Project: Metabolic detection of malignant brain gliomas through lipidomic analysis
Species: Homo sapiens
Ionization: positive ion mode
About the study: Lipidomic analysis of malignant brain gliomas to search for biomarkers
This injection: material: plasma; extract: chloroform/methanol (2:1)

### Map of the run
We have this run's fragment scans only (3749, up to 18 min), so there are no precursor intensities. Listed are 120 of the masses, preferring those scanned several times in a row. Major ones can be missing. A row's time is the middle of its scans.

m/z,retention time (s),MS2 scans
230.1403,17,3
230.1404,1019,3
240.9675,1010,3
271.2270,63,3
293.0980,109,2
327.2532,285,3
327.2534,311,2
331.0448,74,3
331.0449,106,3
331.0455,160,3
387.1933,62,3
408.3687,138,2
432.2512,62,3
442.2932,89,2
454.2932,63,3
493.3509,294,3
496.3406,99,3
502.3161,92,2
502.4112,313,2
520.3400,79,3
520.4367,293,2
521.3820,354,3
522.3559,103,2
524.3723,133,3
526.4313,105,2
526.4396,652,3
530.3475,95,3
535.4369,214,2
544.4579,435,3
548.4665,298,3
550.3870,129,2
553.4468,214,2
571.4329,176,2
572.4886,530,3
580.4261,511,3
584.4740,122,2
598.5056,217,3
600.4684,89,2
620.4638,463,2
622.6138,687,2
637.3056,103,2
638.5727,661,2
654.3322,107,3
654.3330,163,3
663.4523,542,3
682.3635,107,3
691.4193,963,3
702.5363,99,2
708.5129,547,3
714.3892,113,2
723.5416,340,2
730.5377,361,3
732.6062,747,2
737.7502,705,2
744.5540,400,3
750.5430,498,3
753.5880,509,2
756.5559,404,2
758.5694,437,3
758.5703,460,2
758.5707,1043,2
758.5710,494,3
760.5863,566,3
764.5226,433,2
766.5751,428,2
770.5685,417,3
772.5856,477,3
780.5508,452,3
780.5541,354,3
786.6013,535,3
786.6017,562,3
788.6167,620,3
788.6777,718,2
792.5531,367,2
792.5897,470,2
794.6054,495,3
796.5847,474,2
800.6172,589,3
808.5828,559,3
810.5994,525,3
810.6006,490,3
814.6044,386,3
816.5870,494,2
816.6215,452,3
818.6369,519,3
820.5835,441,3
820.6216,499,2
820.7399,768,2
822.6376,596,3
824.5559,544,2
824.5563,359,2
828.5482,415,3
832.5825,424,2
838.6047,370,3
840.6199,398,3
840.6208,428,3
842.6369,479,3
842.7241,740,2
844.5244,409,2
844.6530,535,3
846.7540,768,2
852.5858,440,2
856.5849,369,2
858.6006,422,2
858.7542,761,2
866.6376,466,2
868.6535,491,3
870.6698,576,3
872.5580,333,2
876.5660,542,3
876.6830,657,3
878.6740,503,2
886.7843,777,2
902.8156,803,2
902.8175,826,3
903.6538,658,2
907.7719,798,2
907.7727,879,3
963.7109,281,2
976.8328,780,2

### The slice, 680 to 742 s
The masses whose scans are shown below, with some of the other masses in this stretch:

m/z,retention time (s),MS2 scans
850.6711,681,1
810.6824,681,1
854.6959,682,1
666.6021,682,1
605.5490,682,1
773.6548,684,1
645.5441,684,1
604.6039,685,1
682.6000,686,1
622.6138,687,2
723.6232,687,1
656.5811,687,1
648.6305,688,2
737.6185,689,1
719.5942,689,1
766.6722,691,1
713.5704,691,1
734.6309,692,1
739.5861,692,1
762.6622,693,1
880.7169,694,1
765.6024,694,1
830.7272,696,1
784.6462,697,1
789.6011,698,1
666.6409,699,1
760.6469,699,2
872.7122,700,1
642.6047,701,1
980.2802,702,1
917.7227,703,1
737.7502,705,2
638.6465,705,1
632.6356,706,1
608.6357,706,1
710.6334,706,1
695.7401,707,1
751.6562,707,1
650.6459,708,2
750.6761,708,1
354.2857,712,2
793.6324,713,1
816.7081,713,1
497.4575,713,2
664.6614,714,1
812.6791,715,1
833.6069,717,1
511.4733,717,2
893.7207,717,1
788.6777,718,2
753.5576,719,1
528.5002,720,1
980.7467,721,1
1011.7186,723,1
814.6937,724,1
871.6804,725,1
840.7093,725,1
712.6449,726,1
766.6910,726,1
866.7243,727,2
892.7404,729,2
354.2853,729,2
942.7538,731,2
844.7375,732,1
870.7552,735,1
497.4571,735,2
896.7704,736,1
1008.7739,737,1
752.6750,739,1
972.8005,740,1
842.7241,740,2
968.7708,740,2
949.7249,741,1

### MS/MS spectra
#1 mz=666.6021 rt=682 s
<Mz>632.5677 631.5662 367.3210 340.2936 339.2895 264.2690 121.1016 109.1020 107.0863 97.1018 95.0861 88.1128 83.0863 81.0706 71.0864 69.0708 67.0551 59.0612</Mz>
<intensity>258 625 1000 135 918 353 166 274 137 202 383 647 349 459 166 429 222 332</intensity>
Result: Composition C41H80NO5+; not identified further. (p = 0.99). Likely class: Glycerolipids.
Assigned peaks: m/z 67.0551 C5H7+; m/z 69.0708 C5H9+; m/z 71.0864 C5H11+; m/z 81.0706 C6H9+; m/z 83.0863 C6H11+; m/z 95.0861 C7H11+; m/z 97.1018 C7H13+; m/z 107.0863 C8H11+; m/z 109.1020 C8H13+; m/z 121.1016 C9H13+; m/z 264.2690 C18H34N+; m/z 339.2895 C21H39O3+; m/z 367.3210 C23H43O3+; m/z 631.5662 C41H75O4+

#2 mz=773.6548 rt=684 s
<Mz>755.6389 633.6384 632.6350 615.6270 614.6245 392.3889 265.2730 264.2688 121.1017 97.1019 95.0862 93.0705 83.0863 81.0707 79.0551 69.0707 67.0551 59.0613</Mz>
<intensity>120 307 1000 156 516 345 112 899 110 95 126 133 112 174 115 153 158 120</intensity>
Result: Composition C44H90N2O6P+; not identified further. (p = 0.99). Likely class: Organic phosphoric acids and derivatives.
Assigned peaks: m/z 59.0613 C2H7N2+; m/z 67.0551 C5H7+; m/z 69.0707 C5H9+; m/z 79.0551 C6H7+; m/z 81.0707 C6H9+; m/z 83.0863 C6H11+; m/z 93.0705 C7H9+; m/z 95.0862 C7H11+; m/z 97.1019 C7H13+; m/z 121.1017 C9H13+; m/z 264.2688 C18H34N+; m/z 392.3889 C26H50NO+; m/z 614.6245 C42H80NO+; m/z 632.6350 C42H82NO2+

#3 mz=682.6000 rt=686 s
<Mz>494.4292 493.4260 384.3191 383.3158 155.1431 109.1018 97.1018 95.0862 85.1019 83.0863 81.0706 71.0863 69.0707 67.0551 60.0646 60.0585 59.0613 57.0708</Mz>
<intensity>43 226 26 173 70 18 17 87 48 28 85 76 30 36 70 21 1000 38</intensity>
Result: triacylglycerol; TG 38:1; C41H76O6; [M+NH4]+.
Assigned peaks: m/z 71.0863 C5H11+; m/z 81.0706 C6H9+; m/z 85.1019 C6H13+; m/z 95.0862 C7H11+; m/z 155.1431 C10H19O+; m/z 383.3158 C23H43O4+; m/z 493.4260 C31H57O4+

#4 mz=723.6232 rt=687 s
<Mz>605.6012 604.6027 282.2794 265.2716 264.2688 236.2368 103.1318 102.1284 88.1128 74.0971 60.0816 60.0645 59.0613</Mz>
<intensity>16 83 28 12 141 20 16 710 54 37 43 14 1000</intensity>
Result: Ion formula probably C43H83N2O6+. This ion alone may not settle the call. (p = 0.66).
Assigned peaks: m/z 59.0613 C2H7N2+; m/z 60.0816 C3H10N+; m/z 88.1128 C5H14N+; m/z 102.1284 C6H16N+; m/z 264.2688 C18H34N+; m/z 604.6027 C40H78NO2+

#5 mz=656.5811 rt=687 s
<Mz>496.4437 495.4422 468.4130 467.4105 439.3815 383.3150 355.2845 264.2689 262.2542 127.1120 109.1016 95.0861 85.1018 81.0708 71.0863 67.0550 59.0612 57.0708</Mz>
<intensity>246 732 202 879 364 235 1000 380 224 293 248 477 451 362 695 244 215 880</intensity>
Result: Composition C39H78NO6+; not identified further. (p = 1.00). Likely class: Glycerolipids.
Assigned peaks: m/z 57.0708 C4H9+; m/z 67.0550 C5H7+; m/z 71.0863 C5H11+; m/z 81.0708 C6H9+; m/z 85.1018 C6H13+; m/z 95.0861 C7H11+; m/z 109.1016 C8H13+; m/z 127.1120 C8H15O+; m/z 262.2542 C18H32N+; m/z 264.2689 C18H34N+; m/z 355.2845 C21H39O4+; m/z 439.3815 C27H51O4+; m/z 467.4105 C29H55O4+; m/z 495.4422 C31H59O4+

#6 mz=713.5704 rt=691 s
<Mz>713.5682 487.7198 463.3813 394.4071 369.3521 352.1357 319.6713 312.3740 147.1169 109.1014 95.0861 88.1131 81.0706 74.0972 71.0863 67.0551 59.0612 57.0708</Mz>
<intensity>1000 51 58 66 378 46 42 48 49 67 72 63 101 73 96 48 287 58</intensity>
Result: Ion formula probably C43H78NaO6+.
Assigned peaks: m/z 57.0708 C4H9+; m/z 67.0551 C5H7+; m/z 71.0863 C5H11+; m/z 81.0706 C6H9+; m/z 95.0861 C7H11+; m/z 109.1014 C8H13+; m/z 147.1169 C11H15+; m/z 463.3813 C29H51O4+; m/z 713.5682 C43H78NaO6+ precursor

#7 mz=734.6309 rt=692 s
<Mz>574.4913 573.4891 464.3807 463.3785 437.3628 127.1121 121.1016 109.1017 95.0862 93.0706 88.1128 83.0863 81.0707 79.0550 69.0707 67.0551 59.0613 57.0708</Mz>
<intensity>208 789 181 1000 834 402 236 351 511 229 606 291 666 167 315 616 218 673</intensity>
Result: Composition C45H84NO6+; not identified further. (p = 0.99). Likely class: Glycerolipids.
Assigned peaks: m/z 57.0708 C4H9+; m/z 67.0551 C5H7+; m/z 69.0707 C5H9+; m/z 79.0550 C6H7+; m/z 81.0707 C6H9+; m/z 83.0863 C6H11+; m/z 93.0706 C7H9+; m/z 95.0862 C7H11+; m/z 109.1017 C8H13+; m/z 121.1016 C9H13+; m/z 127.1121 C8H15O+; m/z 437.3628 C27H49O4+; m/z 463.3785 C29H51O4+; m/z 573.4891 C37H65O4+

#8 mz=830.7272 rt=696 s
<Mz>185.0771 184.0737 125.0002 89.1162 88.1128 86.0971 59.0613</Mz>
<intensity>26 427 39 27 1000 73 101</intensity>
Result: Fragments with one fitting formula: 88.1128 C5H14N+, 86.0971 C5H12N+, 59.0613 C2H7N2+.

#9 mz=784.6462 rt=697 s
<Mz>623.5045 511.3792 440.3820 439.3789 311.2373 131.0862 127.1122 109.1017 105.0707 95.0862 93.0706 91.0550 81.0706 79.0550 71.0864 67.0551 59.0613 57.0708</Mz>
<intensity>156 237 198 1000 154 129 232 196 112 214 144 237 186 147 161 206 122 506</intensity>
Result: Level 3: TG 46:6 | C49H82O6 | [M+NH4]+.
Assigned peaks: m/z 57.0708 C4H9+; m/z 67.0551 C5H7+; m/z 71.0864 C5H11+; m/z 79.0550 C6H7+; m/z 81.0706 C6H9+; m/z 91.0550 C7H7+; m/z 93.0706 C7H9+; m/z 95.0862 C7H11+; m/z 105.0707 C8H9+; m/z 109.1017 C8H13+; m/z 127.1122 C8H15O+; m/z 131.0862 C10H11+; m/z 311.2373 C22H31O+; m/z 439.3789 C27H51O4+; m/z 511.3792 C33H51O4+; m/z 623.5045 C41H67O4+

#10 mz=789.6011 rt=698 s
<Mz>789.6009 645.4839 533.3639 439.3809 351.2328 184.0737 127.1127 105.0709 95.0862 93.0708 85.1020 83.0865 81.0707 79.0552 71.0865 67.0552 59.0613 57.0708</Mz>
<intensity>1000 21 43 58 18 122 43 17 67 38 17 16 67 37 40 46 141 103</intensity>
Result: Elutes with scan 9, and the two masses fit one molecule, C49H82O6, as [M+NH4]+ there and [M+Na]+ here. From this scan alone: Fragments with one fitting formula: 127.1127 C8H15O+, 105.0709 C8H9+, 95.0862 C7H11+, 93.0708 C7H9+, 85.1020 C6H13+, 83.0865 C6H11+, 81.0707 C6H9+, 79.0552 C6H7+, 71.0865 C5H11+, 67.0552 C5H7+, 59.0613 C2H7N2+, 57.0708 C4H9+.

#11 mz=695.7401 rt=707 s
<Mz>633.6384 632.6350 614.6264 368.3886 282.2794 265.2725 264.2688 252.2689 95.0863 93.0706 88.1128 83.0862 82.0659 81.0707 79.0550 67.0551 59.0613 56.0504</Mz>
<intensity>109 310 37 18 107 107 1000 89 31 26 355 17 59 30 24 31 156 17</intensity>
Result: Fragments with one fitting formula: 88.1128 C5H14N+, 82.0659 C5H8N+, 59.0613 C2H7N2+.

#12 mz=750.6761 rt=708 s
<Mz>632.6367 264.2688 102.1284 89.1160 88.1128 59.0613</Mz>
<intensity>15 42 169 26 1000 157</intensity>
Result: Fragments with one fitting formula: 102.1284 C6H16N+, 88.1128 C5H14N+, 59.0613 C2H7N2+.

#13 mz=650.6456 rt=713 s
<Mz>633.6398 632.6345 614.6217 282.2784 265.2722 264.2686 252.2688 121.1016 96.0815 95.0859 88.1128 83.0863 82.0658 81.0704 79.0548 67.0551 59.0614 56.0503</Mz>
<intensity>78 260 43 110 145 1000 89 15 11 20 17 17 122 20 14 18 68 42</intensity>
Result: ceramide; Cer 18:1;O2/24:0; C42H83NO3; [M+H]+. Double-bond positions are not determined.
Assigned peaks: m/z 56.0503 C3H6N+; m/z 82.0658 C5H8N+; m/z 252.2688 C17H34N+; m/z 264.2686 C18H34N+; m/z 632.6345 C42H82NO2+

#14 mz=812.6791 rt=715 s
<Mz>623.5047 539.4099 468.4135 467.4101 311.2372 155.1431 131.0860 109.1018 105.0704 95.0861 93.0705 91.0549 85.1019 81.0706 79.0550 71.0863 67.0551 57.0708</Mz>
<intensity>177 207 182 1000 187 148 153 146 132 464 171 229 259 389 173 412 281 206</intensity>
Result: triacylglycerol; TG 48:6; C51H86O6; [M+NH4]+.
Assigned peaks: m/z 57.0708 C4H9+; m/z 67.0551 C5H7+; m/z 71.0863 C5H11+; m/z 79.0550 C6H7+; m/z 81.0706 C6H9+; m/z 85.1019 C6H13+; m/z 91.0549 C7H7+; m/z 93.0705 C7H9+; m/z 95.0861 C7H11+; m/z 105.0704 C8H9+; m/z 109.1018 C8H13+; m/z 131.0860 C10H11+; m/z 155.1431 C10H19O+; m/z 311.2372 C22H31O+; m/z 467.4101 C29H55O4+; m/z 539.4099 C35H55O4+; m/z 623.5047 C41H67O4+

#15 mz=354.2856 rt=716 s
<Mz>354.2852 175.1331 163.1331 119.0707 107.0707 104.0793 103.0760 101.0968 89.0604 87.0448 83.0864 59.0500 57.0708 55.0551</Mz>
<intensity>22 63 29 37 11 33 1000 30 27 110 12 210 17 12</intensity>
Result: Ion C17H40NO6+, likely [M+NH4]+ of C17H36O6; structure open. (p = 0.95).
Assigned peaks: m/z 59.0500 C3H7O+; m/z 87.0448 C4H7O2+; m/z 103.0760 C5H11O2+; m/z 175.1331 C9H19O3+; m/z 354.2852 C17H40NO6+ precursor
Candidates for C17H36O6 [M+NH4]+, with the chance of each: CCCCOCCOCCOCOCCOCCOCCCC (0.42); other (0.58)

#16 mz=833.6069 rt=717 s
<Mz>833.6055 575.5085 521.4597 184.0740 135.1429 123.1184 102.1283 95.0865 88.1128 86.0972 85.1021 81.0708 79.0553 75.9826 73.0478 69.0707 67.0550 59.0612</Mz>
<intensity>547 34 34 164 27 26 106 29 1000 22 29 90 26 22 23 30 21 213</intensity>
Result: Appears at about the same time as scan 14, and together they fit one molecule, C51H86O6, as [M+NH4]+ there and [M+K]+ here. That would make the ion C51H86KO6+.

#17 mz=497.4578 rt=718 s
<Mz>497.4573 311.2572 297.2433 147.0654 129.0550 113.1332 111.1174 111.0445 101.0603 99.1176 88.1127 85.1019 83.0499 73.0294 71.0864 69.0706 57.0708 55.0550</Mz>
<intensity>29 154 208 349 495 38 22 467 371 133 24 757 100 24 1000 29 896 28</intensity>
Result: Composition C31H61O4+; not identified further. (p = 0.99).
Assigned peaks: m/z 57.0708 C4H9+; m/z 71.0864 C5H11+; m/z 83.0499 C5H7O+; m/z 85.1019 C6H13+; m/z 99.1176 C7H15+; m/z 101.0603 C5H9O2+; m/z 111.0445 C6H7O2+; m/z 129.0550 C6H9O3+; m/z 147.0654 C6H11O4+; m/z 297.2433 C18H33O3+; m/z 497.4573 C31H61O4+ precursor

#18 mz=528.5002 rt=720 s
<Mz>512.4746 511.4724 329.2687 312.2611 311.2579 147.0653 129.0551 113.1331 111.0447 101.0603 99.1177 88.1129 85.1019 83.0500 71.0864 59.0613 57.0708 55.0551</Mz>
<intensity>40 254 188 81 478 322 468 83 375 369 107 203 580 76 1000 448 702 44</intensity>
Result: Composition C32H66NO4+; not identified further. (p = 0.95). Likely class: Fatty Acyls.
Assigned peaks: m/z 55.0551 C4H7+; m/z 57.0708 C4H9+; m/z 71.0864 C5H11+; m/z 83.0500 C5H7O+; m/z 85.1019 C6H13+; m/z 99.1177 C7H15+; m/z 101.0603 C5H9O2+; m/z 111.0447 C6H7O2+; m/z 113.1331 C8H17+; m/z 129.0551 C6H9O3+; m/z 147.0653 C6H11O4+; m/z 329.2687 C19H37O4+; m/z 511.4724 C32H63O4+

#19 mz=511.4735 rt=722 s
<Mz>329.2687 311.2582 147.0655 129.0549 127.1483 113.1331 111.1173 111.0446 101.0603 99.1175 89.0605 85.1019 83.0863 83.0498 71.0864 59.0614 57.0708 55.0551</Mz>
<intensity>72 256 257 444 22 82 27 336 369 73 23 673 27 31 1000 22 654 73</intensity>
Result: Composition C32H63O4+; not identified further. (p = 0.99). Likely class: Fatty Acyls.
Assigned peaks: m/z 55.0551 C4H7+; m/z 57.0708 C4H9+; m/z 71.0864 C5H11+; m/z 85.1019 C6H13+; m/z 99.1175 C7H15+; m/z 101.0603 C5H9O2+; m/z 111.0446 C6H7O2+; m/z 113.1331 C8H17+; m/z 129.0549 C6H9O3+; m/z 147.0655 C6H11O4+; m/z 311.2582 C19H35O3+; m/z 329.2687 C19H37O4+

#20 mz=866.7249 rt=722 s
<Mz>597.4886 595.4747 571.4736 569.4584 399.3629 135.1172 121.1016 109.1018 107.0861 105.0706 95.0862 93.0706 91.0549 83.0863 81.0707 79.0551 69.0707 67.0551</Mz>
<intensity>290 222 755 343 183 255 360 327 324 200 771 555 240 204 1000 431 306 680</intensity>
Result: Lipid: TG 52:7 (C55H92O6, [M+NH4]+).
Assigned peaks: m/z 67.0551 C5H7+; m/z 69.0707 C5H9+; m/z 79.0551 C6H7+; m/z 81.0707 C6H9+; m/z 83.0863 C6H11+; m/z 91.0549 C7H7+; m/z 93.0706 C7H9+; m/z 95.0862 C7H11+; m/z 105.0706 C8H9+; m/z 107.0861 C8H11+; m/z 109.1018 C8H13+; m/z 121.1016 C9H13+; m/z 135.1172 C10H15+; m/z 399.3629 C28H47O+; m/z 569.4584 C37H61O4+; m/z 571.4736 C37H63O4+; m/z 595.4747 C39H63O4+; m/z 597.4886 C39H65O4+

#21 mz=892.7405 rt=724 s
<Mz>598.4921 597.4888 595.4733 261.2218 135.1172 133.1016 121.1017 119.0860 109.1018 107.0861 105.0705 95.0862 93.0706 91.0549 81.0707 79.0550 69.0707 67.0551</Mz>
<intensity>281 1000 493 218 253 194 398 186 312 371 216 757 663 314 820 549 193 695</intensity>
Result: [M+NH4]+ of TG 54:8, C57H94O6 (rule-based lipid annotation). Sum composition; the individual chains are not resolved.
Assigned peaks: m/z 67.0551 C5H7+; m/z 69.0707 C5H9+; m/z 79.0550 C6H7+; m/z 81.0707 C6H9+; m/z 91.0549 C7H7+; m/z 93.0706 C7H9+; m/z 95.0862 C7H11+; m/z 105.0705 C8H9+; m/z 107.0861 C8H11+; m/z 109.1018 C8H13+; m/z 119.0860 C9H11+; m/z 121.1017 C9H13+; m/z 133.1016 C10H13+; m/z 135.1172 C10H15+; m/z 261.2218 C18H29O+; m/z 595.4733 C39H63O4+; m/z 597.4888 C39H65O4+

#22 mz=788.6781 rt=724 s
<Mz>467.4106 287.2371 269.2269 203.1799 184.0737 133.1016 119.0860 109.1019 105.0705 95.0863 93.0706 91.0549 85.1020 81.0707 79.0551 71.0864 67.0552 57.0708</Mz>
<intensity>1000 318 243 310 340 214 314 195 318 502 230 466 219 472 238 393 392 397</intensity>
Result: Lipid: TG 46:4 (C49H86O6, [M+NH4]+).
Assigned peaks: m/z 57.0708 C4H9+; m/z 67.0552 C5H7+; m/z 71.0864 C5H11+; m/z 79.0551 C6H7+; m/z 81.0707 C6H9+; m/z 85.1020 C6H13+; m/z 91.0549 C7H7+; m/z 93.0706 C7H9+; m/z 95.0863 C7H11+; m/z 105.0705 C8H9+; m/z 109.1019 C8H13+; m/z 119.0860 C9H11+; m/z 133.1016 C10H13+; m/z 203.1799 C15H23+; m/z 269.2269 C20H29+; m/z 287.2371 C20H31O+; m/z 467.4106 C29H55O4+

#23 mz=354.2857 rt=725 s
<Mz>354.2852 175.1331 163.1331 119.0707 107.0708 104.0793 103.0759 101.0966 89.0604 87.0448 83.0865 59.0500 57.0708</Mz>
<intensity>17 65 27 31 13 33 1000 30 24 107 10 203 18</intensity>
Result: Ion C17H40NO6+, likely [M+NH4]+ of C17H36O6; structure open. (p = 0.95). Likely class: Organooxygen compounds.
Assigned peaks: m/z 59.0500 C3H7O+; m/z 87.0448 C4H7O2+; m/z 103.0759 C5H11O2+; m/z 175.1331 C9H19O3+; m/z 354.2852 C17H40NO6+ precursor
Candidates for C17H36O6 [M+NH4]+, with the chance of each: CCCCOCCOCCOCOCCOCCOCCCC (0.42); other (0.58)

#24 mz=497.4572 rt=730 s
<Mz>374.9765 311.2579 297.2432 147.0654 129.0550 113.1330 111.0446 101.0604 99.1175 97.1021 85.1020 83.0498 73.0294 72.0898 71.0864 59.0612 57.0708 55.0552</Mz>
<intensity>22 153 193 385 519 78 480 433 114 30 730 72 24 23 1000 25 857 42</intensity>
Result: Composition C31H61O4+; not identified further. (p = 0.99). Likely class: Fatty Acyls.
Assigned peaks: m/z 55.0552 C4H7+; m/z 57.0708 C4H9+; m/z 71.0864 C5H11+; m/z 83.0498 C5H7O+; m/z 85.1020 C6H13+; m/z 99.1175 C7H15+; m/z 101.0604 C5H9O2+; m/z 111.0446 C6H7O2+; m/z 113.1330 C8H17+; m/z 129.0550 C6H9O3+; m/z 147.0654 C6H11O4+; m/z 297.2432 C18H33O3+; m/z 311.2579 C19H35O3+

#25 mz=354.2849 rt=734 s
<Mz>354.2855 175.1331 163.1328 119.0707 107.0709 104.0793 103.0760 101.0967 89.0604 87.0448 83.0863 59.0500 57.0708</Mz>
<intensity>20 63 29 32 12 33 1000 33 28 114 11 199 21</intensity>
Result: Ion C17H40NO6+, likely [M+NH4]+ of C17H36O6; structure open. (p = 0.95). Likely class: Organooxygen compounds.
Assigned peaks: m/z 59.0500 C3H7O+; m/z 87.0448 C4H7O2+; m/z 103.0760 C5H11O2+; m/z 175.1331 C9H19O3+; m/z 354.2855 C17H40NO6+ precursor
Candidates for C17H36O6 [M+NH4]+, with the chance of each: CCCCOCCOCCOCOCCOCCOCCCC (0.42); other (0.58)

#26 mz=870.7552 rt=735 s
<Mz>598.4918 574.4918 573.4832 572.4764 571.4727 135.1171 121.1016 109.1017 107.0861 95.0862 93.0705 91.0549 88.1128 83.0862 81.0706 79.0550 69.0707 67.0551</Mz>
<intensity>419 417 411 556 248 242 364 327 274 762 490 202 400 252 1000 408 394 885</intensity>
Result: Composition C55H100NO6+; not identified further. (p = 1.00). Likely class: Glycerolipids.
Assigned peaks: m/z 67.0551 C5H7+; m/z 69.0707 C5H9+; m/z 79.0550 C6H7+; m/z 81.0706 C6H9+; m/z 83.0862 C6H11+; m/z 91.0549 C7H7+; m/z 93.0705 C7H9+; m/z 95.0862 C7H11+; m/z 107.0861 C8H11+; m/z 109.1017 C8H13+; m/z 121.1016 C9H13+; m/z 135.1171 C10H15+; m/z 571.4727 C37H63O4+

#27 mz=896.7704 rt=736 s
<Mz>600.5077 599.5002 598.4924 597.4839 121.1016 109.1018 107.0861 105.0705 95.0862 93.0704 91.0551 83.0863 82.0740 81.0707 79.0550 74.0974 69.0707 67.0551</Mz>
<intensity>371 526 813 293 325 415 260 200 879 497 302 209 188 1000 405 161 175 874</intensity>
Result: Composition C57H102NO6+; not identified further. (p = 0.99).
Assigned peaks: m/z 67.0551 C5H7+; m/z 69.0707 C5H9+; m/z 79.0550 C6H7+; m/z 81.0707 C6H9+; m/z 83.0863 C6H11+; m/z 91.0551 C7H7+; m/z 93.0704 C7H9+; m/z 95.0862 C7H11+; m/z 105.0705 C8H9+; m/z 107.0861 C8H11+; m/z 109.1018 C8H13+; m/z 121.1016 C9H13+

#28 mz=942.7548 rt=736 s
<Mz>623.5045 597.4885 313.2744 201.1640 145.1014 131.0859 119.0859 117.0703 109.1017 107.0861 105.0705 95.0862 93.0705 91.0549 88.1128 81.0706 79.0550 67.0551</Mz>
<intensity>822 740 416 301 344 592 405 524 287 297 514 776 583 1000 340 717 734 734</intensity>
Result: Composition C61H100NO6+; not identified further. (p = 1.00). Likely class: Glycerolipids.
Assigned peaks: m/z 67.0551 C5H7+; m/z 79.0550 C6H7+; m/z 81.0706 C6H9+; m/z 91.0549 C7H7+; m/z 93.0705 C7H9+; m/z 95.0862 C7H11+; m/z 105.0705 C8H9+; m/z 107.0861 C8H11+; m/z 109.1017 C8H13+; m/z 117.0703 C9H9+; m/z 119.0859 C9H11+; m/z 131.0859 C10H11+; m/z 145.1014 C11H13+; m/z 201.1640 C15H21+; m/z 313.2744 C19H37O3+; m/z 597.4885 C39H65O4+; m/z 623.5045 C41H67O4+

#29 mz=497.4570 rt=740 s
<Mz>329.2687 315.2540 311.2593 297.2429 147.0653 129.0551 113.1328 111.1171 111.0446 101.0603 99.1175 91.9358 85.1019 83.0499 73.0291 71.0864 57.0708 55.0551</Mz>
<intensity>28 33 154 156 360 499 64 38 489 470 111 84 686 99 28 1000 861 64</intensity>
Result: Composition C31H61O4+; not identified further. (p = 0.99). Likely class: Fatty Acyls.
Assigned peaks: m/z 55.0551 C4H7+; m/z 57.0708 C4H9+; m/z 71.0864 C5H11+; m/z 83.0499 C5H7O+; m/z 85.1019 C6H13+; m/z 99.1175 C7H15+; m/z 101.0603 C5H9O2+; m/z 111.0446 C6H7O2+; m/z 113.1328 C8H17+; m/z 129.0551 C6H9O3+; m/z 147.0653 C6H11O4+; m/z 297.2429 C18H33O3+; m/z 311.2593 C19H35O3+

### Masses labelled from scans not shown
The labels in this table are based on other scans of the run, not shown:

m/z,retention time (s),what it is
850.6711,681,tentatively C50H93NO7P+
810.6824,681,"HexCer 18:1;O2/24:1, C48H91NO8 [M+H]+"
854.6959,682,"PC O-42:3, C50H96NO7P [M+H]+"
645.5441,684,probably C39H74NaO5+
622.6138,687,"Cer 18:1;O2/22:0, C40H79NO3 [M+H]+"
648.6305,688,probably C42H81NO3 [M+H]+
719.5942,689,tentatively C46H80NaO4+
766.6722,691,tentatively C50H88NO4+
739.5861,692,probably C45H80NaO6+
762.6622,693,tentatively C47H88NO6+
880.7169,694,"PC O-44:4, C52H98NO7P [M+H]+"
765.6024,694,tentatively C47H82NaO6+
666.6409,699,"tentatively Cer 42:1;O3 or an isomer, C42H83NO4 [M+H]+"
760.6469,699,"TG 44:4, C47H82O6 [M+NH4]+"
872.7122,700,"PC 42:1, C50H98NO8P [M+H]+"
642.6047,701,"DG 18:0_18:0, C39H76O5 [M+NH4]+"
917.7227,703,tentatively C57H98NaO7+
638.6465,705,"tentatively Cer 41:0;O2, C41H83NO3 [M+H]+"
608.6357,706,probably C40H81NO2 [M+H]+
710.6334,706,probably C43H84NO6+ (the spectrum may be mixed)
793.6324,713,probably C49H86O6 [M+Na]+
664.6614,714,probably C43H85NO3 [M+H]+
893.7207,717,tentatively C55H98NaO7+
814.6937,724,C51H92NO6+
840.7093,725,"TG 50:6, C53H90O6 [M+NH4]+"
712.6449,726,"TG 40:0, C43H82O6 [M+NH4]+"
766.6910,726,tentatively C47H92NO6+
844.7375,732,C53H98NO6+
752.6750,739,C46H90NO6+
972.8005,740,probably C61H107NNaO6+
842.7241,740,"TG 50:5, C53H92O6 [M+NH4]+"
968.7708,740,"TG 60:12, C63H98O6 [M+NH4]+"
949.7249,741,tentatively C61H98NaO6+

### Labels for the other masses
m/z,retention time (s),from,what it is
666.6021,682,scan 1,C41H80NO5+
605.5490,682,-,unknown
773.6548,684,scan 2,C44H90N2O6P+
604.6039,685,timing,probably [M+H-H2O]+ of the molecule that gives 622.6138 (Cer 18:1;O2/22:0)
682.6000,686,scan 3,"TG 38:1, C41H76O6 [M+NH4]+"
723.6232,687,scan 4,tentatively C43H83N2O6+
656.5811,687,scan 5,C39H78NO6+
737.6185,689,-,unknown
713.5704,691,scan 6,tentatively C43H78NaO6+
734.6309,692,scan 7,C45H84NO6+
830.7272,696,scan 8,unknown
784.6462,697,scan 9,"TG 46:6, C49H82O6 [M+NH4]+"
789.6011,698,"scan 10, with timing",probably [M+Na]+ of the molecule that gives 784.6462 (TG 46:6)
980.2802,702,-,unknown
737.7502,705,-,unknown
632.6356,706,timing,probably [M+H-H2O]+ of the molecule that gives 650.6459 (Cer 18:1;O2/24:0)
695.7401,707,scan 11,unknown
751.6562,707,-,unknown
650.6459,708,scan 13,"Cer 18:1;O2/24:0, C42H83NO3 [M+H]+"
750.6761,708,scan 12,unknown
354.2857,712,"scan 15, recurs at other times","probably C17H36O6 [M+NH4]+ (perhaps background, or a peak's tail)"
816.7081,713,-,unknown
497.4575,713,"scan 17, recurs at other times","C31H61O4+ (perhaps background, or a peak's tail)"
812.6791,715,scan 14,"TG 48:6, C51H86O6 [M+NH4]+"
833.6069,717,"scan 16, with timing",probably [M+K]+ of the molecule that gives 812.6791 (TG 48:6)
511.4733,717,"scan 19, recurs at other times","C32H63O4+ (perhaps background, or a peak's tail)"
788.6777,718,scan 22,"TG 46:4, C49H86O6 [M+NH4]+"
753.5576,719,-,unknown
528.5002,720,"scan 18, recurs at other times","C32H66NO4+ (perhaps background, or a peak's tail)"
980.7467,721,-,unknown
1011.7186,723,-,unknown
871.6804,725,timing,probably [M+Na]+ of the molecule that gives 866.7243 (TG 52:7)
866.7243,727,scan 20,"TG 52:7, C55H92O6 [M+NH4]+"
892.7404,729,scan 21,"TG 54:8, C57H94O6 [M+NH4]+"
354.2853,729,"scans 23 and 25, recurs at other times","probably C17H36O6 [M+NH4]+ (perhaps background, or a peak's tail)"
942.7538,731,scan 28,C61H100NO6+
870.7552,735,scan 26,C55H100NO6+
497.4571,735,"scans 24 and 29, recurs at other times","C31H61O4+ (perhaps background, or a peak's tail)"
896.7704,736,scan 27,C57H102NO6+
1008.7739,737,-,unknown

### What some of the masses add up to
- At 687 s, 2 masses probably come from one molecule, Cer 18:1;O2/22:0 (C40H79NO3): 622.6138 [M+H]+ and 604.6039 [M+H-H2O]+.
- At 697 s, 2 masses probably come from one molecule, TG 46:6 (C49H82O6): 784.6462 [M+NH4]+ and 789.6011 [M+Na]+.
- At 708 s, 2 masses probably come from one molecule, Cer 18:1;O2/24:0 (C42H83NO3): 650.6459 [M+H]+ and 632.6356 [M+H-H2O]+.
- At 715 s, 2 masses probably come from one molecule, TG 48:6 (C51H86O6): 812.6791 [M+NH4]+ and 833.6069 [M+K]+.
- At 727 s, 2 masses probably come from one molecule, TG 52:7 (C55H92O6): 866.7243 [M+NH4]+ and 871.6804 [M+Na]+.